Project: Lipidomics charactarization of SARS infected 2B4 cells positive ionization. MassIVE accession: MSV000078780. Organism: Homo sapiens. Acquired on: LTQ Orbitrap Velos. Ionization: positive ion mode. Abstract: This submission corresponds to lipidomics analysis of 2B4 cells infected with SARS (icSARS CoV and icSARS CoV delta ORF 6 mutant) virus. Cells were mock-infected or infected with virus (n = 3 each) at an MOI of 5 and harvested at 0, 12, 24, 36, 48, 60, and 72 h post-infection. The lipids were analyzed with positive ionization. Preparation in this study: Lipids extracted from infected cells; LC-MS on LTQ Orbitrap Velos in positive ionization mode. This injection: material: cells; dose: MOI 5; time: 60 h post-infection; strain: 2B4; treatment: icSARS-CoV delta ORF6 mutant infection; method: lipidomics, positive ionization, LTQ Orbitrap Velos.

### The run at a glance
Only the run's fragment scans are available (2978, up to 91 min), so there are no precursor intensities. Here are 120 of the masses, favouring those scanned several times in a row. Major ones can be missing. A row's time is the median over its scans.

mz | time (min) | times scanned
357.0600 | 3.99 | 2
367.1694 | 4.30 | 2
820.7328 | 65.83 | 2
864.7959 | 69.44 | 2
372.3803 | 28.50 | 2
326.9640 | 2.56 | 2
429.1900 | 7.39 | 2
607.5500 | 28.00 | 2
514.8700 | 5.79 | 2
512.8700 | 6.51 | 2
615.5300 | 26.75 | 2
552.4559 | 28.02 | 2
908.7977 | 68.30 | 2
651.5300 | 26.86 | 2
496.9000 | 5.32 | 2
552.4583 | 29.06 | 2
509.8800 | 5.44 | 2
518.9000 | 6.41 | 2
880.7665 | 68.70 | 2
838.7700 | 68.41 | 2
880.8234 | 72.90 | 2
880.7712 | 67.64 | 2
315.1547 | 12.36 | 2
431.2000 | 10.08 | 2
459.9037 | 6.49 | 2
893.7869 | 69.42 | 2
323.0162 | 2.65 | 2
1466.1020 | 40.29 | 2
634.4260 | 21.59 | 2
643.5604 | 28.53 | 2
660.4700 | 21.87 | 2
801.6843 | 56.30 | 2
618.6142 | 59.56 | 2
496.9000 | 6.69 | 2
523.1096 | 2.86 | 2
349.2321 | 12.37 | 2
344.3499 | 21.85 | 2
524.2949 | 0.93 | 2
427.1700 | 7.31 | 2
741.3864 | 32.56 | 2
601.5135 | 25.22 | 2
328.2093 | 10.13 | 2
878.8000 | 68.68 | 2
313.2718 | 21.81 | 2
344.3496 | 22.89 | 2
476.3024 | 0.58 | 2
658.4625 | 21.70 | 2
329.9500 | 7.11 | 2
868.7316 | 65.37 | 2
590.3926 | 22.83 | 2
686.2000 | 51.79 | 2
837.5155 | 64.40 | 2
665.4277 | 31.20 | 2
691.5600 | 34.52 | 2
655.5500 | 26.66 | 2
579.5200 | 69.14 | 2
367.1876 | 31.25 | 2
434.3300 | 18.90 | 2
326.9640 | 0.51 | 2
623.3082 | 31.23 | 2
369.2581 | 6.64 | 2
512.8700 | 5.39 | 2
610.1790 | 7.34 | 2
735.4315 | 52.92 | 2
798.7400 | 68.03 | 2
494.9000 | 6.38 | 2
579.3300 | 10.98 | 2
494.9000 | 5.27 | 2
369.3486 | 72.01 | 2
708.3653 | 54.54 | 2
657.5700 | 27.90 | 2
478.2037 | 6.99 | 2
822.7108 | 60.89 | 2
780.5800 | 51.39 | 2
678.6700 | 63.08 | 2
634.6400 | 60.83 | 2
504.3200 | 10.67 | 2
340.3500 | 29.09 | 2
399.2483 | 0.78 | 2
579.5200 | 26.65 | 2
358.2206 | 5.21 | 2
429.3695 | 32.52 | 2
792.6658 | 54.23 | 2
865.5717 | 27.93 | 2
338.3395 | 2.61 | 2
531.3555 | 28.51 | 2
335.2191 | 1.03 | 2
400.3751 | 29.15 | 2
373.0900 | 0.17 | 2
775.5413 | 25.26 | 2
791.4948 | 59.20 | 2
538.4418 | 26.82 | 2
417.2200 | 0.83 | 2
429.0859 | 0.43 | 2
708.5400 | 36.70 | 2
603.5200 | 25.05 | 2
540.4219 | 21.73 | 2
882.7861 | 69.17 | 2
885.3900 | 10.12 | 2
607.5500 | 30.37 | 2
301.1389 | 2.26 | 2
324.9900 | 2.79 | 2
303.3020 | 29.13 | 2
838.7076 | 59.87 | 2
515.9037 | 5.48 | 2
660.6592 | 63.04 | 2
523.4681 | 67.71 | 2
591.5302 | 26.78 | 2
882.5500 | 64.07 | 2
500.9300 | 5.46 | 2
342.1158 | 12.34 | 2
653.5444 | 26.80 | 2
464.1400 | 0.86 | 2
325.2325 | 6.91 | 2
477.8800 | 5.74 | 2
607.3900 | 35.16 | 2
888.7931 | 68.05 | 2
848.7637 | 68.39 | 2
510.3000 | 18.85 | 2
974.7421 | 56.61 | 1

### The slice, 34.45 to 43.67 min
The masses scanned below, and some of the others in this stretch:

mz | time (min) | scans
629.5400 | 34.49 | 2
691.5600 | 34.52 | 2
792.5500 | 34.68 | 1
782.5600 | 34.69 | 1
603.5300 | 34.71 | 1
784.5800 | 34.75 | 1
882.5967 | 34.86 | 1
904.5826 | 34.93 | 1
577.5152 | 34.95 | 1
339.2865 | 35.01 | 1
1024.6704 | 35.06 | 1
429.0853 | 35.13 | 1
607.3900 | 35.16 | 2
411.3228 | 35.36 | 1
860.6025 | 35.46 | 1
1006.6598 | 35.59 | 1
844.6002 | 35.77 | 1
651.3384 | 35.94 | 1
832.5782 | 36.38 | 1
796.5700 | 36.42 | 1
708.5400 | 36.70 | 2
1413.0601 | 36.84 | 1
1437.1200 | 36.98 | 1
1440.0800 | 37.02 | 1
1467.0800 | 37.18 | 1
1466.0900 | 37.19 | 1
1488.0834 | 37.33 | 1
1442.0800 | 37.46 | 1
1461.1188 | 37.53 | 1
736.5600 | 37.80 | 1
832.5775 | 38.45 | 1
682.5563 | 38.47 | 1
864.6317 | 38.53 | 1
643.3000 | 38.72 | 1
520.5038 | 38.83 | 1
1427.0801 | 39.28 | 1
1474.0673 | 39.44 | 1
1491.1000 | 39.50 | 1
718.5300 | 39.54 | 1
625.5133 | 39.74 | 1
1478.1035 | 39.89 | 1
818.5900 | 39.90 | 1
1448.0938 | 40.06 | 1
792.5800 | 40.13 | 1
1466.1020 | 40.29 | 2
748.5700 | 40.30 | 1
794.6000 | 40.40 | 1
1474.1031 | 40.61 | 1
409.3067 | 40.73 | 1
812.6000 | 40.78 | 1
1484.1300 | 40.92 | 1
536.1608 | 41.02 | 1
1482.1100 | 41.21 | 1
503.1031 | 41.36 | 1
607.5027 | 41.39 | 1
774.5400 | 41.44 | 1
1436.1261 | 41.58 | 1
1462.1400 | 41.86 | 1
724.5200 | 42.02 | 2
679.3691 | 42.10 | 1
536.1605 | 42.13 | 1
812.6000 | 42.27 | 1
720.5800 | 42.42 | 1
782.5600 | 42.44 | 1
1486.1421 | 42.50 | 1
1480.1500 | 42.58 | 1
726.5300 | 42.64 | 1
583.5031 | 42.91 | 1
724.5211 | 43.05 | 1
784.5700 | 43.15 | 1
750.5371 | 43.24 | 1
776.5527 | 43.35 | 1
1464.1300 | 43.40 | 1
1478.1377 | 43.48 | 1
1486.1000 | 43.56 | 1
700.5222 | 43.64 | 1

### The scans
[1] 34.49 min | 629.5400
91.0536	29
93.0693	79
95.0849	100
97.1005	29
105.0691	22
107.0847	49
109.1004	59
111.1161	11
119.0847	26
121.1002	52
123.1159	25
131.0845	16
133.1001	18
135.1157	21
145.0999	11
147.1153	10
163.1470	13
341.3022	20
Low-mass fragments fit 163.1470 C12H19+, 147.1153 C11H15+, 145.0999 C11H13+, 135.1157 C10H15+, 133.1001 C10H13+, 131.0845 C10H11+, 123.1159 C9H15+, 121.1002 C9H13+, 119.0847 C9H11+, 111.1161 C8H15+, 109.1004 C8H13+, 107.0847 C8H11+, 105.0691 C8H9+, 97.1005 C7H13+, 95.0849 C7H11+, 93.0693 C7H9+, 91.0536 C7H7+. Possible markers: 91.0536 (benzyl or tropylium). Ranked ion formulas (unconfirmed): C36H73N2O6+, score 0.35. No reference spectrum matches.

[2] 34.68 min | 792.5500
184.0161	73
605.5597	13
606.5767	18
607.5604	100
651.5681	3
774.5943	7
Tentative composition C45H79NO8P+.
Peaks: 605.5597 C43H73O+ | 606.5767 C39H76NO3+ | 607.5604 C39H75O4+

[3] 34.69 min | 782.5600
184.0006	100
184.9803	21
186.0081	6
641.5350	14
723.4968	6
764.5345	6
The ion is C42H82NNaO8P+. This ion alone may not settle the call.

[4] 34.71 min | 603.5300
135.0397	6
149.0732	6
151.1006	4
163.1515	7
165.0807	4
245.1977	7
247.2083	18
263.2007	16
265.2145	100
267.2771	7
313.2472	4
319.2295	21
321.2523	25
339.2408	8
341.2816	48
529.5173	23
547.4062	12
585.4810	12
Tentative composition C39H71O4+.

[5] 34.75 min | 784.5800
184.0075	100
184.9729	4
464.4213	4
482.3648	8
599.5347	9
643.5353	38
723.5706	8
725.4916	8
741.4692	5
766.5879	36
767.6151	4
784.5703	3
Tentative composition C44H83NO8P+.

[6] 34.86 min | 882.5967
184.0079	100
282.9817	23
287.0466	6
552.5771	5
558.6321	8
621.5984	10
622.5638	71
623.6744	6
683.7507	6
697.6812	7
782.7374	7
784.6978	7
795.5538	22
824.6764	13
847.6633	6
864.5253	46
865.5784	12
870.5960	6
Tentative composition C52H85NO8P+. This scan alone may not settle the call.

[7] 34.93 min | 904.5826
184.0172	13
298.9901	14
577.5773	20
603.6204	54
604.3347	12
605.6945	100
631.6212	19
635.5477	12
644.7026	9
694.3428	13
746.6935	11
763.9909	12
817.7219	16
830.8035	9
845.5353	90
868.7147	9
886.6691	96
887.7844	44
Tentative composition C47H87NO13P+. This scan alone may not settle the call.

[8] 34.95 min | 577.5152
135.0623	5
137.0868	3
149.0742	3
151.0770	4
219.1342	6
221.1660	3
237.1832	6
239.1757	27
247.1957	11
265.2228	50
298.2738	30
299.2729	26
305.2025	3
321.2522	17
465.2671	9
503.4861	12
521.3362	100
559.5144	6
Tentative composition C37H69O4+. This scan alone may not settle the call.

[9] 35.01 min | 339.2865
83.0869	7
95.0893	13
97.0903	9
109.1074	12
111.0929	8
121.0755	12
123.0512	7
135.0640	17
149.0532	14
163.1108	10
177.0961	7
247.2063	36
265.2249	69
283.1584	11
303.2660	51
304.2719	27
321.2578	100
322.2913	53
The ion is C21H39O3+. This scan alone may not settle the call. Some main peaks are unassigned, so the spectrum may be mixed.

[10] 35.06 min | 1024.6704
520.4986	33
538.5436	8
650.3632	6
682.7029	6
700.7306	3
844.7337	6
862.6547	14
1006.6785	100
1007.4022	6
Tentative composition C52H98NO18+. Some main peaks are unassigned, so the spectrum may be mixed.

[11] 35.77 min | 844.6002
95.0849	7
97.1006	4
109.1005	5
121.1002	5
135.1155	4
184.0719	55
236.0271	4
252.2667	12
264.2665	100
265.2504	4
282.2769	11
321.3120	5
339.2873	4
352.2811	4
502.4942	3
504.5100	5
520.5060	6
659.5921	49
Lipid: PS 40:2 (C46H86NO10P, [M+H]+). Only the total of carbons and double bonds is known.
Peaks: 95.0849 C7H11+ | 109.1005 C8H13+ | 121.1002 C9H13+ | 252.2667 C17H34N+ | 264.2665 C18H34N+ | 265.2504 C18H33O+ | 282.2769 C18H36NO+ | 321.3120 C22H41O+ | 504.5100 C34H66NO+ | 520.5060 C34H66NO2+ | 659.5921 C43H79O4+

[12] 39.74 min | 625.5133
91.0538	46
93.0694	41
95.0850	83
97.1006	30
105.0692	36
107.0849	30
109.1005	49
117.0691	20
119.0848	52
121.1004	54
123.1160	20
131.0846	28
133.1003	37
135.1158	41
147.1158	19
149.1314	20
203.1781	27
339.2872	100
Ion C41H69O4+, likely [M+H-H2O]+ of C41H70O5; structure open. Estimated probability 0.98.
Peaks: 91.0538 C7H7+ | 93.0694 C7H9+ | 95.0850 C7H11+ | 97.1006 C7H13+ | 105.0692 C8H9+ | 107.0849 C8H11+ | 109.1005 C8H13+ | 117.0691 C9H9+ | 119.0848 C9H11+ | 121.1004 C9H13+ | 123.1160 C9H15+ | 131.0846 C10H11+ | 133.1003 C10H13+ | 135.1158 C10H15+ | 147.1158 C11H15+ | 149.1314 C11H17+ | 203.1781 C15H23+ | 339.2872 C21H39O3+

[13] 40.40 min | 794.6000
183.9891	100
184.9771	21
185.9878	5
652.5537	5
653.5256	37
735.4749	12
Tentative composition C46H85NO7P+. This scan alone may not settle the call.

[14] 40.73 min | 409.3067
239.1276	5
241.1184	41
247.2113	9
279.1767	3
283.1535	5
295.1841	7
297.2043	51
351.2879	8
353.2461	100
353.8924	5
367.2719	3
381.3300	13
Tentative composition C28H41O2+. This scan alone may not settle the call. Some main peaks are unassigned, so the spectrum may be mixed.

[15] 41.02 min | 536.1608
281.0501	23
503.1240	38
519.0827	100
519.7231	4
Reads as siloxane background ion. This scan alone may not settle the call. Estimated probability 0.93.

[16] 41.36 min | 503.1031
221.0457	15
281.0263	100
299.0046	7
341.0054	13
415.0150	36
Reads as siloxane background ion. This scan alone may not settle the call. Estimated probability 0.93.

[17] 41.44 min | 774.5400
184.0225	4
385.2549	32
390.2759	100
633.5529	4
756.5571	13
Tentative composition C45H77NO7P+. Estimated probability 0.64.
Peaks: 390.2759 C27H36NO+

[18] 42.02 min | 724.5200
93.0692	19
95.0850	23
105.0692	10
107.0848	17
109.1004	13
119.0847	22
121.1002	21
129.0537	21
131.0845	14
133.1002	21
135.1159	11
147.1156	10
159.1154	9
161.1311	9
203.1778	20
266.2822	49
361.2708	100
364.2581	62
The ion is C41H75NO7P+. Estimated probability 1.00.
Peaks: 93.0692 C7H9+ | 95.0850 C7H11+ | 105.0692 C8H9+ | 107.0848 C8H11+ | 109.1004 C8H13+ | 119.0847 C9H11+ | 121.1002 C9H13+ | 129.0537 C6H9O3+ | 131.0845 C10H11+ | 133.1002 C10H13+ | 135.1159 C10H15+ | 147.1156 C11H15+ | 159.1154 C12H15+ | 161.1311 C12H17+ | 203.1778 C15H23+ | 266.2822 C18H36N+ | 361.2708 C23H37O3+ | 364.2581 C18H39NO4P+

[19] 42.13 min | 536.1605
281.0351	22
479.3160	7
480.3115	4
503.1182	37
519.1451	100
Reads as siloxane background ion. This scan alone may not settle the call. Estimated probability 0.93.

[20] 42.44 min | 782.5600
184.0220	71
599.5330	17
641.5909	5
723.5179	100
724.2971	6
The ion is C42H82NNaO8P+. This scan alone may not settle the call.

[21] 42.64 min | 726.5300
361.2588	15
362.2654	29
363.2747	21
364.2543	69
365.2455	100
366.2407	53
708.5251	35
Tentative composition C41H75NO7P+. What was isolated is the M+2 isotope of that ion. Estimated probability 0.77.

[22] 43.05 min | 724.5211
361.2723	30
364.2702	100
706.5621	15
Tentative composition C41H75NO7P+. Estimated probability 0.83.
Peaks: 361.2723 C23H37O3+

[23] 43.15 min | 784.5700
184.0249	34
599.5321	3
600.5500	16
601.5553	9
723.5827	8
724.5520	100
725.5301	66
Tentative composition C42H82NNaO8P+. What was isolated is the M+2 isotope of that ion.

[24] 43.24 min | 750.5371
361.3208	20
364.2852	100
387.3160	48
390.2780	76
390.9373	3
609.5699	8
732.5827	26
Tentative composition C43H77NO7P+. This scan alone may not settle the call. Estimated probability 0.85.
Peaks: 390.2780 C27H36NO+

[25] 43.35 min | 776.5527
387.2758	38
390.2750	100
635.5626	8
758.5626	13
Tentative composition C45H79NO7P+. This scan alone may not settle the call. Estimated probability 0.77.
Peaks: 387.2758 C24H37NO3+•

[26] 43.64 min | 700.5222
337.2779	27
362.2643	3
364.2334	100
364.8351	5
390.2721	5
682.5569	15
Tentative composition C39H75NO7P+. Estimated probability 0.72.

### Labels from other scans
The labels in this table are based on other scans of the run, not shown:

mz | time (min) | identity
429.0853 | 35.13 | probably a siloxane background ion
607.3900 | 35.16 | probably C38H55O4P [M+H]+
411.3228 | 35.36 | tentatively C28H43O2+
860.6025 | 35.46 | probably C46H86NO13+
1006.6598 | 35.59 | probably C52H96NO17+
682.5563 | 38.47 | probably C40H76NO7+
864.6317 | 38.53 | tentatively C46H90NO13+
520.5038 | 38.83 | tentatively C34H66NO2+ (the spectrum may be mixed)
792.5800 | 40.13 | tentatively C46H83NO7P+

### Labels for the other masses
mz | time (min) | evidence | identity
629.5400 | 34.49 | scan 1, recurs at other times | unassigned (perhaps background, or a peak's tail)
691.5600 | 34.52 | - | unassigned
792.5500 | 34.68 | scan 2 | tentatively C45H79NO8P+
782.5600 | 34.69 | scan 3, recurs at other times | probably C42H82NNaO8P+ (perhaps background, or a peak's tail)
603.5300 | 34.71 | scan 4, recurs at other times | tentatively C39H71O4+ (perhaps background, or a peak's tail)
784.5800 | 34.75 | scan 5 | tentatively C44H83NO8P+
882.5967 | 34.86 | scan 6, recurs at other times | tentatively C52H85NO8P+ (perhaps background, or a peak's tail)
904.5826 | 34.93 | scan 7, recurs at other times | tentatively C47H87NO13P+ (perhaps background, or a peak's tail)
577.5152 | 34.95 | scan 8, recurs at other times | tentatively C37H69O4+ (perhaps background, or a peak's tail)
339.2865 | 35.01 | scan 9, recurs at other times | probably C21H39O3+ (the spectrum may be mixed) (perhaps background, or a peak's tail)
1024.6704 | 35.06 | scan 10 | tentatively C52H98NO18+ (the spectrum may be mixed)
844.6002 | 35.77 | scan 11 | PS 40:2, C46H86NO10P [M+H]+
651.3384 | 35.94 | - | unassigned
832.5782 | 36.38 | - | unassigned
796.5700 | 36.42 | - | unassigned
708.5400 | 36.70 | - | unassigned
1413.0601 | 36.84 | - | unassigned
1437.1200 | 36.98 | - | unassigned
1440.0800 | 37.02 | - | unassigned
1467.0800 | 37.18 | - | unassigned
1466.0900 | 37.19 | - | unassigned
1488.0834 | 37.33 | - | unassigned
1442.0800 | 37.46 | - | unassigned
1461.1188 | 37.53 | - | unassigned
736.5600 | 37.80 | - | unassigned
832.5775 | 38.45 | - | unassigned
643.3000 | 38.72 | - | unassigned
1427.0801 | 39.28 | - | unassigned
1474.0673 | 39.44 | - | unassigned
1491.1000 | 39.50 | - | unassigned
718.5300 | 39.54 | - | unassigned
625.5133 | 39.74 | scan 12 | probably C41H70O5 [M+H-H2O]+
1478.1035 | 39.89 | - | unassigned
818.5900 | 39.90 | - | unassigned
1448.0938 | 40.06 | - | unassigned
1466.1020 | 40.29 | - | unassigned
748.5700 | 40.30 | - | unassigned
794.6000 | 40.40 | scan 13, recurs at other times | tentatively C46H85NO7P+ (perhaps background, or a peak's tail)
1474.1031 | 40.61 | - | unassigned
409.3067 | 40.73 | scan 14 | tentatively C28H41O2+ (the spectrum may be mixed)
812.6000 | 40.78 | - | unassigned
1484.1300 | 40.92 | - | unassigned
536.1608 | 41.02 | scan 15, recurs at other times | probably a siloxane background ion (perhaps background, or a peak's tail)
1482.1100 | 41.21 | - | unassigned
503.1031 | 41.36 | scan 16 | probably a siloxane background ion
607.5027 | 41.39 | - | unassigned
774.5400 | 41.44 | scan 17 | tentatively C45H77NO7P+
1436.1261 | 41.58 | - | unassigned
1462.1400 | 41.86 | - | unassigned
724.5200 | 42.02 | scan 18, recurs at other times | C41H75NO7P+ (perhaps background, or a peak's tail)
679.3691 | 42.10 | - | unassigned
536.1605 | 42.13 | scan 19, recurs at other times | probably a siloxane background ion (perhaps background, or a peak's tail)
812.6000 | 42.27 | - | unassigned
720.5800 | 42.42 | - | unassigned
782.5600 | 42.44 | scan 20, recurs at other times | probably C42H82NNaO8P+ (perhaps background, or a peak's tail)
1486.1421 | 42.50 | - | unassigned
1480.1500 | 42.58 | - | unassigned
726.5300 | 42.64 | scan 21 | perhaps an isotope peak of C41H75NO7P+
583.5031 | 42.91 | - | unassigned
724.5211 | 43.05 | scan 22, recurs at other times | tentatively C41H75NO7P+ (perhaps background, or a peak's tail)
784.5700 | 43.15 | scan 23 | perhaps an isotope peak of C42H82NNaO8P+
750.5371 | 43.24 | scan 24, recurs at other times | tentatively C43H77NO7P+ (perhaps background, or a peak's tail)
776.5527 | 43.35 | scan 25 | tentatively C45H79NO7P+
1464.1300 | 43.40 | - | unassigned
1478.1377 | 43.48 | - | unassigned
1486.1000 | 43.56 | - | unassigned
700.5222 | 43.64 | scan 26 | tentatively C39H75NO7P+